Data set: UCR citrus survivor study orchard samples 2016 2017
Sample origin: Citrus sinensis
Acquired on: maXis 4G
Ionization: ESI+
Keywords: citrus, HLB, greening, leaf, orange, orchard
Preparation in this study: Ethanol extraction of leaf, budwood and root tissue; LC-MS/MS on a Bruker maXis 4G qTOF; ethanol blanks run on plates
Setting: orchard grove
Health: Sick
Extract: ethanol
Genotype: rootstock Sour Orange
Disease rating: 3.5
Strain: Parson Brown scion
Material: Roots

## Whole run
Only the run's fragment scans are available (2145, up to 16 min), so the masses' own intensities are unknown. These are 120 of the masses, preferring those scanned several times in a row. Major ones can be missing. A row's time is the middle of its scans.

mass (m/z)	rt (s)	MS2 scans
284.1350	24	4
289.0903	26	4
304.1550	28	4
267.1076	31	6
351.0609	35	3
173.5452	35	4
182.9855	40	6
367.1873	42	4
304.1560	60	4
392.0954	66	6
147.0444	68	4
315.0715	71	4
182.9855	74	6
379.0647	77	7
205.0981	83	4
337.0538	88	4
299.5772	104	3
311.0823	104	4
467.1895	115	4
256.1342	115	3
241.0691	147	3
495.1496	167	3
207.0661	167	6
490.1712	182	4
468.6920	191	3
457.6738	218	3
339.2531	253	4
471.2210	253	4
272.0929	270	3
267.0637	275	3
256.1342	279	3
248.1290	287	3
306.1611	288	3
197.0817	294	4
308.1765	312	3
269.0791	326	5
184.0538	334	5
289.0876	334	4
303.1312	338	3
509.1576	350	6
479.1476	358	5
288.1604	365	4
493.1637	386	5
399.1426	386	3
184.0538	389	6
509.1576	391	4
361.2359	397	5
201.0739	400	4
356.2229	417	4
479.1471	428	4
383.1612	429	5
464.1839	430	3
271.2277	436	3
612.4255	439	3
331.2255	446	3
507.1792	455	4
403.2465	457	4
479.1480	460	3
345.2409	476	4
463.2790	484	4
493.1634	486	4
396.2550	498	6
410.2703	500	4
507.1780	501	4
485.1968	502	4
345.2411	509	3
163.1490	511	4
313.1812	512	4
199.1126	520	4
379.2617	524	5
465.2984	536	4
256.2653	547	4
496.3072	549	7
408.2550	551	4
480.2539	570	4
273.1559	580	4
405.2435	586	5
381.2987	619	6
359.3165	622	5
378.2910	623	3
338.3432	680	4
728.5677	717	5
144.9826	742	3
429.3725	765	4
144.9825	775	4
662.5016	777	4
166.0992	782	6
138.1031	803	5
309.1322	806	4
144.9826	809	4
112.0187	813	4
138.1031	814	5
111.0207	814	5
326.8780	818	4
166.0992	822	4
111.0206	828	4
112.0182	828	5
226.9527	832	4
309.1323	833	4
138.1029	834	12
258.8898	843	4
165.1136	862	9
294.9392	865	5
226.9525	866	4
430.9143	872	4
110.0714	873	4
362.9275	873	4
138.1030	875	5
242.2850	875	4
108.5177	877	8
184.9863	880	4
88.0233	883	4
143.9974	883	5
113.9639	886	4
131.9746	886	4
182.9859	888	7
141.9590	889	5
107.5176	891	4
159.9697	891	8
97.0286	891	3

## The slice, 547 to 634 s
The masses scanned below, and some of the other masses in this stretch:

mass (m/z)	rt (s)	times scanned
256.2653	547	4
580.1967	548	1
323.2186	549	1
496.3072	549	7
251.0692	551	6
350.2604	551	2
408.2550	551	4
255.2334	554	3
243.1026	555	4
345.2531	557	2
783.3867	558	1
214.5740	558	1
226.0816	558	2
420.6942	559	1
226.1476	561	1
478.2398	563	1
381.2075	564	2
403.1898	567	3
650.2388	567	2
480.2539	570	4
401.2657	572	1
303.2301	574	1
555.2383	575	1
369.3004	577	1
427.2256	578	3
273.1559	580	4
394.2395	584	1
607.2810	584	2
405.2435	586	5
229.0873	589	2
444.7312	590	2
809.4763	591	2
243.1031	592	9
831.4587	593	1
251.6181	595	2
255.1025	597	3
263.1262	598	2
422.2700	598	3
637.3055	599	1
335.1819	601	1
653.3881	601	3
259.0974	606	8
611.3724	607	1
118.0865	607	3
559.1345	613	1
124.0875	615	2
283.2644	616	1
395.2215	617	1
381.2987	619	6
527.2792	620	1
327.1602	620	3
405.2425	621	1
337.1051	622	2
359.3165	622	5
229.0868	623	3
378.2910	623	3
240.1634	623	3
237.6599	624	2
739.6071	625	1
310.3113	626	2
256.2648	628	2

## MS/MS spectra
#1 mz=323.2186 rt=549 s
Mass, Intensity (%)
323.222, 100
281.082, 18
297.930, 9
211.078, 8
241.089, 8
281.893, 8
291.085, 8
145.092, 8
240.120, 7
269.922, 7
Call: Tentative composition C17H32NaO4+. Another ion of the same compound would help confirm this.

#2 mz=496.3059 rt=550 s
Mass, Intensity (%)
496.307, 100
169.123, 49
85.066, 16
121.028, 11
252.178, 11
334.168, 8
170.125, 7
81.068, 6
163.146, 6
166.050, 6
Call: By mass alone: 85.066 C5H9O+.

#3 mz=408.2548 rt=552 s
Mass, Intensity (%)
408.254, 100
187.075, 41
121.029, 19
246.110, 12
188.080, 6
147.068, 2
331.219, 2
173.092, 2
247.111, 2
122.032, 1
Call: Tentative composition C26H34NO3+. This scan alone may not settle the call. Confidence 0.80.
Peaks:
- m/z 121.029 C7H5O2+
- m/z 187.075 C12H11O2+
- m/z 408.254 precursor

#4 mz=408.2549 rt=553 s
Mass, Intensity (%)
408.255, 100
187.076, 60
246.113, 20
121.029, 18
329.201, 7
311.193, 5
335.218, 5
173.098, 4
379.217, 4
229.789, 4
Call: Tentative composition C26H34NO3+. This scan alone may not settle the call. Confidence 0.80.
Peaks:
- m/z 121.029 C7H5O2+
- m/z 173.098 C12H13O+
- m/z 187.076 C12H11O2+
- m/z 246.113 C14H16NO3+
- m/z 408.255 precursor

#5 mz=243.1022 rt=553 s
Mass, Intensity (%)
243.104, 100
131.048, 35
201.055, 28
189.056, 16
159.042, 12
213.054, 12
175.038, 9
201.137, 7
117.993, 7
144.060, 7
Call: Composition C15H15O3+; not identified further.

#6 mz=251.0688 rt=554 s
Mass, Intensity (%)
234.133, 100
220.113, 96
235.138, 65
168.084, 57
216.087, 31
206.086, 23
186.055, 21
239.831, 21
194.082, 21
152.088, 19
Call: Tentative composition C14H12NaO3+. Another ion of the same compound would help confirm this.

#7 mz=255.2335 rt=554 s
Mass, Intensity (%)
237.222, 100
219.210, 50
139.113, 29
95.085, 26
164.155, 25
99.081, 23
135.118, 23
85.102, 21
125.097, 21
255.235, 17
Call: Probably FA 16:1, C16H30O2, as [M+H]+. Confidence 0.80.
Peaks:
- m/z 85.102 C6H13+
- m/z 95.085 C7H11+
- m/z 99.081 C6H11O+
- m/z 125.097 C8H13O+
- m/z 135.118 C10H15+
- m/z 139.113 C9H15O+
- m/z 219.210 C16H27+ (2 H2O lost)
- m/z 237.222 C16H29O+ (H2O lost)
- m/z 255.235 precursor

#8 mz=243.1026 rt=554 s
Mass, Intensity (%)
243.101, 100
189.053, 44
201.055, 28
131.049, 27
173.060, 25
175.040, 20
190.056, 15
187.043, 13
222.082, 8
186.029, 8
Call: Composition C15H15O3+; not identified further. Confidence 0.96. Likely class: Coumarins and derivatives.
Peaks:
- m/z 131.049 C9H7O+
- m/z 173.060 C11H9O2+ (C4H6O lost)
- m/z 175.040 C10H7O3+ (C5H8 lost)
- m/z 189.053 C11H9O3+ (C4H6 lost)
- m/z 201.055 C12H9O3+ (C3H6 lost)
- m/z 243.101 precursor

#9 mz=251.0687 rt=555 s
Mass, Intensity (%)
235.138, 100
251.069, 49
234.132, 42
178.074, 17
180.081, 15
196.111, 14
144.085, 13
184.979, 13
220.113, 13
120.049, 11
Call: Composition C14H12NaO3+; not identified further. Another ion of the same compound would help confirm this.

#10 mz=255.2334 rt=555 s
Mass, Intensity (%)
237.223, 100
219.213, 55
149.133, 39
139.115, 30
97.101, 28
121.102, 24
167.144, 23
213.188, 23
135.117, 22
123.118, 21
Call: Composition C16H31O2+; not identified further. Confidence 1.00.
Peaks:
- m/z 97.101 C7H13+
- m/z 121.102 C9H13+
- m/z 123.118 C9H15+
- m/z 135.117 C10H15+
- m/z 167.144 C11H19O+ (C5H12O lost)
- m/z 219.213 C16H27+ (2 H2O lost)
- m/z 237.223 C16H29O+ (H2O lost)

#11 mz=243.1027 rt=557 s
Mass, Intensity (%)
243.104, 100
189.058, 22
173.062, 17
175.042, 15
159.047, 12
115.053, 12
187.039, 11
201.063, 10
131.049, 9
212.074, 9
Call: Tentative composition C15H15O3+.

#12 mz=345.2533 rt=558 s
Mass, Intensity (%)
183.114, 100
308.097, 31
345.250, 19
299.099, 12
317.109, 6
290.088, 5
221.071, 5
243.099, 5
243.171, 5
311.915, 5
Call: Tentative composition C21H33N2O2+. Confidence 0.58.
Peaks:
- m/z 183.114 C9H15N2O2+

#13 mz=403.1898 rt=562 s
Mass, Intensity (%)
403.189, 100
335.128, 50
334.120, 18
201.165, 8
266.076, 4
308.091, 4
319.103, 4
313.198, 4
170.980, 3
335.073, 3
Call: Composition C24H28NaO4+; not identified further. This scan alone may not settle the call.

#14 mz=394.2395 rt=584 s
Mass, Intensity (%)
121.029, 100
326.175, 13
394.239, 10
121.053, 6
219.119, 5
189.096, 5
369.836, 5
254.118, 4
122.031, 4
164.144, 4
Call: Ranked ion formulas (unconfirmed): C25H32NO3+, score 0.43.

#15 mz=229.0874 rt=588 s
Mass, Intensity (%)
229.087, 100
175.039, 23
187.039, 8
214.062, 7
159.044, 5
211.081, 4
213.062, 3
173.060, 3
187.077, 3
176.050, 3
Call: C14H13O3+; most likely C14H12O3 as [M+H]+. No structure assigned. Confidence 0.91.
Chance of each structure for C14H12O3 [M+H]+:
- Seselin, CC1(C)C=Cc2c(ccc3ccc(=O)oc23)O1: 0.18
- Xanthyletin, CC1(C)C=Cc2cc3ccc(=O)oc3cc2O1: 0.11
- not listed: 0.71
Peaks:
- m/z 159.044 C10H7O2+ (C4H6O lost)
- m/z 173.060 C11H9O2+ (C3H4O lost)
- m/z 175.039 C10H7O3+ (C4H6 lost)
- m/z 187.039 C11H7O3+ (C3H6 lost)
- m/z 187.077 C12H11O2+ (C2H2O lost)
- m/z 229.087 precursor

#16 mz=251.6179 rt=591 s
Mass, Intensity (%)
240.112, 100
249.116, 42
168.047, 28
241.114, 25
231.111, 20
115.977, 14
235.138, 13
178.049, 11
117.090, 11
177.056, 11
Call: Unassigned.

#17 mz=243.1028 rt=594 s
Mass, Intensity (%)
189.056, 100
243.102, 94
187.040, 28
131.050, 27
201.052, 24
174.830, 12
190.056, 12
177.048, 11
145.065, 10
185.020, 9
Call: Composition C15H15O3+; not identified further. Confidence 0.97. Likely class: Coumarins and derivatives.
Chance of each structure for C15H16O4 [M+H-H2O]+:
- Auraptenol, C=C(C)C(O)Cc1c(OC)ccc2ccc(=O)oc12: 0.15
- not listed: 0.85
Peaks:
- m/z 131.050 C9H7O+
- m/z 145.065 C10H9O+ (C5H6O2 lost)
- m/z 187.040 C11H7O3+ (C4H8 lost)
- m/z 189.056 C11H9O3+ (C4H6 lost)
- m/z 243.102 precursor

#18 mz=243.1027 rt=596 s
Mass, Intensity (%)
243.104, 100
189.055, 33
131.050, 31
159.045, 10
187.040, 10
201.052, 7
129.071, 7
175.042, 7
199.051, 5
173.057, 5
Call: Composition C15H15O3+; not identified further. Confidence 0.98. Likely class: Coumarins and derivatives.
Chance of each structure for C15H18O5 [M+H-2H2O]+:
- Meranzin, COc1ccc2ccc(=O)oc2c1CC(O)C(C)(C)O: 0.14
- 8-(2,3-dihydroxypentyl)-7-methoxychromen-2-one, CCC(O)C(O)Cc1c(OC)ccc2ccc(=O)oc12: 0.04
- not listed: 0.82
Peaks:
- m/z 129.071 C10H9+
- m/z 131.050 C9H7O+
- m/z 159.045 C10H7O2+ (C5H8O lost)
- m/z 187.040 C11H7O3+ (C4H8 lost)
- m/z 189.055 C11H9O3+ (C4H6 lost)
- m/z 243.104 precursor

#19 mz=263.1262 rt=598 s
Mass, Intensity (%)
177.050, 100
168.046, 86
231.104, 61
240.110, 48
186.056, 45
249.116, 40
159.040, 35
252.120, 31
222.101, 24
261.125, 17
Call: Tentative composition C15H19O4+. Another ion of the same compound would help confirm this. Some main peaks are unassigned, so the spectrum may be mixed.

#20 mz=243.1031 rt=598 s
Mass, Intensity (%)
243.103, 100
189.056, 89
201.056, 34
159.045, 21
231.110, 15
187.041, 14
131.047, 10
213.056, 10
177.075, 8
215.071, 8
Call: Composition C15H15O3+; not identified further. Confidence 1.00. Likely class: Coumarins and derivatives.
Peaks:
- m/z 159.045 C10H7O2+ (C5H8O lost)
- m/z 187.041 C11H7O3+ (C4H8 lost)
- m/z 189.056 C11H9O3+ (C4H6 lost)
- m/z 201.056 C12H9O3+ (C3H6 lost)
- m/z 213.056 C13H9O3+ (C2H6 lost)
- m/z 215.071 C13H11O3+ (C2H4 lost)
- m/z 243.103 precursor

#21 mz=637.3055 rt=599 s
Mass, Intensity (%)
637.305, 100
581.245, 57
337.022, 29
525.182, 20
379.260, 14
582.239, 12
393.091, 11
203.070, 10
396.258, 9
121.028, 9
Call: Tentative composition C23H46N6NaO13+. This scan alone may not settle the call. Confidence 0.69.
Chance of each structure for C23H46N6O13 [M+Na]+:
- Neomycin, NCC1OC(OC2C(CO)OC(OC3C(O)C(N)CC(N)C3OC3OC(CN)C(O)C(O)C3N)C2O)C(N)C(O)C1O: 0.16
- not listed: 0.84
Peaks:
- m/z 393.091 C10H18N4NaO11+
- m/z 525.182 C15H30N6NaO13+
- m/z 581.245 C19H38N6NaO13+ (C4H8 lost)
- m/z 637.305 precursor

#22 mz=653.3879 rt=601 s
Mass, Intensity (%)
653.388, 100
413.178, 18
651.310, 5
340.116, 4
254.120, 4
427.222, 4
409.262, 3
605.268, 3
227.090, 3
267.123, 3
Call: C33H58NaO11+; most likely C33H58O11 as [M+Na]+. No structure assigned. This scan alone may not settle the call. Confidence 0.85.
Peaks:
- m/z 409.262 C23H37O6+
- m/z 427.222 C18H35O11+
- m/z 653.388 precursor

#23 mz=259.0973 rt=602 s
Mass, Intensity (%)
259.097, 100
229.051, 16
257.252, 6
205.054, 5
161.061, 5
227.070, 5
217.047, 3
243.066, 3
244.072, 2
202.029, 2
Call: Composition C15H15O4+; not identified further. Confidence 0.93.
Chance of each structure for C15H14O4 [M+H]+:
- 5-Methoxyseselin, COc1cc2c(c3oc(=O)ccc13)C=CC(C)(C)O2: 0.10
- Xanthoxyletin, COc1c2c(cc3oc(=O)ccc13)OC(C)(C)C=C2: 0.07
- not listed: 0.83
Peaks:
- m/z 161.061 C10H9O2+ (C5H6O2 lost)
- m/z 227.070 C14H11O3+ (CH4O lost)
- m/z 229.051 C13H9O4+ (C2H6 lost)
- m/z 243.066 C14H11O4+ (CH4 lost)
- m/z 259.097 precursor

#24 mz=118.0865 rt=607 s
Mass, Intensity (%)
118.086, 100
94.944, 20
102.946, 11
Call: Composition C5H12NO2+; not identified further. This scan alone may not settle the call.

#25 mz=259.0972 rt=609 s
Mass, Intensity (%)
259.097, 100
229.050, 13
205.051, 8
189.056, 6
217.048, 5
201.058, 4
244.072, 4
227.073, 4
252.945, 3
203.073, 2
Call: C15H15O4+; most likely C15H14O4 as [M+H]+. No structure assigned. This scan alone may not settle the call. Confidence 0.79.
Chance of each structure for C15H14O4 [M+H]+:
- Xanthoxyletin, COc1c2c(cc3oc(=O)ccc13)OC(C)(C)C=C2: 0.14
- 5-Methoxyseselin, COc1cc2c(c3oc(=O)ccc13)C=CC(C)(C)O2: 0.07
- Alloxanthoxyletin, COc1cc2oc(=O)ccc2c2c1C=CC(C)(C)O2: 0.04
- not listed: 0.75
Peaks:
- m/z 189.056 C11H9O3+ (C4H6O lost)
- m/z 203.073 C12H11O3+ (C3H4O lost)
- m/z 205.051 C11H9O4+ (C4H6 lost)
- m/z 229.050 C13H9O4+ (C2H6 lost)
- m/z 259.097 precursor

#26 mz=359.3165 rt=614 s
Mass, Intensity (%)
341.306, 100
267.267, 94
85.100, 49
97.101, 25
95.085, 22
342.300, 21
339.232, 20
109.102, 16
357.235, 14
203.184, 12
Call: Composition C21H43O4+; not identified further. Confidence 0.99.
Peaks:
- m/z 95.085 C7H11+
- m/z 97.101 C7H13+
- m/z 109.102 C8H13+
- m/z 267.267 C18H35O+ (C3H8O3 lost)
- m/z 341.306 C21H41O3+ (H2O lost)

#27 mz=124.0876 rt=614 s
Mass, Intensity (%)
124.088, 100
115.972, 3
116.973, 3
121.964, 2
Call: Tentative composition C6H10N3+. This scan alone may not settle the call.

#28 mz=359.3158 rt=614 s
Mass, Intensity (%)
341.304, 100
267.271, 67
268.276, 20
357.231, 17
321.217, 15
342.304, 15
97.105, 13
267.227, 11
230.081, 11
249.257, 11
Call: A weak lead: MG 18:0, C21H42O4, [M+H]+. Confidence 0.55.
Peaks:
- m/z 249.257 C18H33+
- m/z 267.271 C18H35O+ (C3H8O3 lost)
- m/z 341.304 C21H41O3+ (H2O lost)

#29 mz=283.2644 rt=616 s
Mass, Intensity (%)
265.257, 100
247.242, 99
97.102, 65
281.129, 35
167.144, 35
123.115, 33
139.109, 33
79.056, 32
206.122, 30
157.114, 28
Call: Tentative composition C18H35O2+. Some main peaks are unassigned, so the spectrum may be mixed.

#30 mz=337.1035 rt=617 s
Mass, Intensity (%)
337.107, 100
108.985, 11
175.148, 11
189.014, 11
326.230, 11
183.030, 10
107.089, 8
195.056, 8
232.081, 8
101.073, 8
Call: Tentative composition C18H18NaO5+. This scan alone may not settle the call.

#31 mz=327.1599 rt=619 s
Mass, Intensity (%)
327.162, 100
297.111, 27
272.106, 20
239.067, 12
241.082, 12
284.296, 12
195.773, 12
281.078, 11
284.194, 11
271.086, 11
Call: Tentative composition C20H23O4+.

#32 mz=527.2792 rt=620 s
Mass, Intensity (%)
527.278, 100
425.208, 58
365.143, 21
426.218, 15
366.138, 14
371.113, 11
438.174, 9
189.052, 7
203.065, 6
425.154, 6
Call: Unknown.

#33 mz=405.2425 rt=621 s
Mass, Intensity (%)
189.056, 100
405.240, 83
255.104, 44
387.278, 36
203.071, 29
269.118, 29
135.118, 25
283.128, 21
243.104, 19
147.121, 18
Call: By mass alone: 135.118 C10H15+.

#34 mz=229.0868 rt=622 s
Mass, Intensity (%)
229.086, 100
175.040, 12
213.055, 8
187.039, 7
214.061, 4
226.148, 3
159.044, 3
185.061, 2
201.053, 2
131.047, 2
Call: C14H13O3+; most likely C14H12O3 as [M+H]+. No structure assigned. Confidence 0.95.
Chance of each structure for C14H12O3 [M+H]+:
- Seselin, CC1(C)C=Cc2c(ccc3ccc(=O)oc23)O1: 0.19
- Xanthyletin, CC1(C)C=Cc2cc3ccc(=O)oc3cc2O1: 0.11
- not listed: 0.70
Peaks:
- m/z 159.044 C10H7O2+ (C4H6O lost)
- m/z 175.040 C10H7O3+ (C4H6 lost)
- m/z 185.061 C12H9O2+ (C2H4O lost)
- m/z 187.039 C11H7O3+ (C3H6 lost)
- m/z 213.055 C13H9O3+ (CH4 lost)
- m/z 229.086 precursor

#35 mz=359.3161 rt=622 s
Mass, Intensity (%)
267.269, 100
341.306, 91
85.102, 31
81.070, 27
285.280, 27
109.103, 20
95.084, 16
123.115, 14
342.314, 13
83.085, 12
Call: Composition C21H43O4+; not identified further. Confidence 1.00. Likely class: Glycerolipids.
Peaks:
- m/z 81.070 C6H9+
- m/z 83.085 C6H11+
- m/z 85.102 C6H13+
- m/z 95.084 C7H11+
- m/z 267.269 C18H35O+ (C3H8O3 lost)
- m/z 285.280 C18H37O2+ (C3H6O2 lost)
- m/z 341.306 C21H41O3+ (H2O lost)

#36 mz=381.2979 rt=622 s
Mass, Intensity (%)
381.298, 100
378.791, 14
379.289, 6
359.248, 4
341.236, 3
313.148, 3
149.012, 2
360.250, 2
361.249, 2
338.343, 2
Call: Appears at about the same time as scan 28, and together they fit one molecule, C21H42O4, as [M+H]+ there and [M+Na]+ here. So this ion is probably C21H42NaO4+.

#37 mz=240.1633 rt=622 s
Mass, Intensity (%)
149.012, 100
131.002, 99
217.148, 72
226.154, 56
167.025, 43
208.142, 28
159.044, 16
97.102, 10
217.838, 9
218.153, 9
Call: Unassigned.

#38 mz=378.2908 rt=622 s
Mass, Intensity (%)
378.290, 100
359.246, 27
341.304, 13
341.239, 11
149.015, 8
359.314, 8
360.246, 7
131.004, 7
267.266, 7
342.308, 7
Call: Unassigned.

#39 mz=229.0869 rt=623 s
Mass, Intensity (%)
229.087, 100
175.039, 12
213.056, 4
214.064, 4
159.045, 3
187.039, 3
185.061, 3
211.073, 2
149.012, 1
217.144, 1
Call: Composition C14H13O3+; not identified further. Confidence 1.00.
Peaks:
- m/z 159.045 C10H7O2+ (C4H6O lost)
- m/z 175.039 C10H7O3+ (C4H6 lost)
- m/z 185.061 C12H9O2+ (C2H4O lost)
- m/z 187.039 C11H7O3+ (C3H6 lost)
- m/z 213.056 C13H9O3+ (CH4 lost)
- m/z 229.087 precursor

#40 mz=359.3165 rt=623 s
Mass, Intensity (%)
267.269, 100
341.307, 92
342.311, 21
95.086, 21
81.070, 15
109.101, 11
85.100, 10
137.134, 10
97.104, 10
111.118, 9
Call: Composition C21H43O4+; not identified further. Confidence 1.00. Likely class: Glycerolipids.
Peaks:
- m/z 81.070 C6H9+
- m/z 85.100 C6H13+
- m/z 95.086 C7H11+
- m/z 109.101 C8H13+
- m/z 111.118 C8H15+
- m/z 137.134 C10H17+
- m/z 267.269 C18H35O+ (C3H8O3 lost)
- m/z 341.307 C21H41O3+ (H2O lost)

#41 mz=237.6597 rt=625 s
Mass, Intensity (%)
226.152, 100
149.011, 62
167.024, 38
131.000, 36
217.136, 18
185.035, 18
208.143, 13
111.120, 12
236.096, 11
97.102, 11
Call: No confident match or formula.

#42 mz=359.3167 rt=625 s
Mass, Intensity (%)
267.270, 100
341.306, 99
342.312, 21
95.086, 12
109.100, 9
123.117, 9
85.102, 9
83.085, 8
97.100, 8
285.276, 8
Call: Composition C21H43O4+; not identified further. Confidence 1.00. Likely class: Glycerolipids.
Peaks:
- m/z 83.085 C6H11+
- m/z 85.102 C6H13+
- m/z 95.086 C7H11+
- m/z 109.100 C8H13+
- m/z 123.117 C9H15+
- m/z 267.270 C18H35O+ (C3H8O3 lost)
- m/z 341.306 C21H41O3+ (H2O lost)

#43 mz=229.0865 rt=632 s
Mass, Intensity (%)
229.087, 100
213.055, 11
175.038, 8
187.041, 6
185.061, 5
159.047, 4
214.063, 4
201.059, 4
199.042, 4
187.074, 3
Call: C14H13O3+; most likely C14H12O3 as [M+H]+. No structure assigned. Confidence 0.94.
Chance of each structure for C14H12O3 [M+H]+:
- Seselin, CC1(C)C=Cc2c(ccc3ccc(=O)oc23)O1: 0.19
- Xanthyletin, CC1(C)C=Cc2cc3ccc(=O)oc3cc2O1: 0.11
- not listed: 0.70
Peaks:
- m/z 175.038 C10H7O3+ (C4H6 lost)
- m/z 185.061 C12H9O2+ (C2H4O lost)
- m/z 187.041 C11H7O3+ (C3H6 lost)
- m/z 187.074 C12H11O2+ (C2H2O lost)
- m/z 213.055 C13H9O3+ (CH4 lost)

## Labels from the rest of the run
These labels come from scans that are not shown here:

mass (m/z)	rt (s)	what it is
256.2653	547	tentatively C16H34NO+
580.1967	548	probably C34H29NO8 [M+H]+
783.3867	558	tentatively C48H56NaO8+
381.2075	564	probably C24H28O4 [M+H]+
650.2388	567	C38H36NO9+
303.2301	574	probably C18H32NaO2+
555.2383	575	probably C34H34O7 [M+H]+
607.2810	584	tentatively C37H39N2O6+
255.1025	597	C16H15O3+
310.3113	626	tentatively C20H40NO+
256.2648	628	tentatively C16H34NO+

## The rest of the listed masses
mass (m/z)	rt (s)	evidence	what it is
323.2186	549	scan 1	tentatively C17H32NaO4+
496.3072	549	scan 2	unassigned
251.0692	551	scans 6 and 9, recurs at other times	tentatively C14H12NaO3+ (perhaps background, or a peak's tail)
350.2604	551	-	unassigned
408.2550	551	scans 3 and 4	tentatively C26H34NO3+
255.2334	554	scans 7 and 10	likely FA 16:1, C16H30O2 [M+H]+
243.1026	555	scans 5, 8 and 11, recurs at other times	probably C15H15O3+ (perhaps background, or a peak's tail)
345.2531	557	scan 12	tentatively C21H33N2O2+
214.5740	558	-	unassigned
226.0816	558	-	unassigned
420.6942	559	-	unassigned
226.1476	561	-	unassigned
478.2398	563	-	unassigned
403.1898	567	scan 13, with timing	probably [M+Na]+ of the molecule that gives 381.2075 (C24H28O4)
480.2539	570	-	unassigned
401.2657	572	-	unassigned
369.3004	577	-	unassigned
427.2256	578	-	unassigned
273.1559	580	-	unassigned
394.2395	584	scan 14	unassigned
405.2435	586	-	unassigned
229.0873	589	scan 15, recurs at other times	probably C14H12O3 [M+H]+ (perhaps background, or a peak's tail)
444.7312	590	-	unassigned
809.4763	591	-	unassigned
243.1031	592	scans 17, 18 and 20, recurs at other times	C15H15O3+ (perhaps background, or a peak's tail)
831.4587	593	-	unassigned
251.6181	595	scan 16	unassigned
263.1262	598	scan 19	tentatively C15H19O4+ (the spectrum may be mixed)
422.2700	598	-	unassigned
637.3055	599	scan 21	tentatively C23H46N6NaO13+
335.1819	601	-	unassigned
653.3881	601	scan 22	probably C33H58O11 [M+Na]+
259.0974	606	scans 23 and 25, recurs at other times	probably C15H14O4 [M+H]+ (perhaps background, or a peak's tail)
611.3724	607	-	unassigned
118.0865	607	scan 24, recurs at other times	probably C5H12NO2+ (perhaps background, or a peak's tail)
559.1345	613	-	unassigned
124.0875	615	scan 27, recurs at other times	tentatively C6H10N3+ (perhaps background, or a peak's tail)
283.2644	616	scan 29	tentatively C18H35O2+ (the spectrum may be mixed)
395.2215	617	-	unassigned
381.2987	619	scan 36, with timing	probably [M+Na]+ of the molecule that gives 359.3165 (tentatively MG 18:0)
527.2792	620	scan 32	unassigned
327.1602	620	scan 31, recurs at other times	tentatively C20H23O4+ (perhaps background, or a peak's tail)
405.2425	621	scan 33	unassigned
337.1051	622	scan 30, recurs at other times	tentatively C18H18NaO5+ (perhaps background, or a peak's tail)
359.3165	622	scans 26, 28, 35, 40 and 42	tentatively MG 18:0, C21H42O4 [M+H]+
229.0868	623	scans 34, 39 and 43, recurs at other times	probably C14H12O3 [M+H]+ (perhaps background, or a peak's tail)
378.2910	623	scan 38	unassigned
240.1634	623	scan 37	unassigned
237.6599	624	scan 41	unassigned
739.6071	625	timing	probably [2M+Na]+ of the molecule that gives 359.3165 (tentatively MG 18:0)

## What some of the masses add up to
- At 564 s, 2 masses probably come from one molecule, C24H28O4: 381.2075 [M+H]+ and 403.1898 [M+Na]+.
- At 622 s, 3 masses probably come from one molecule, tentatively MG 18:0 (C21H42O4): 359.3165 [M+H]+, 381.2987 [M+Na]+ and 739.6071 [2M+Na]+.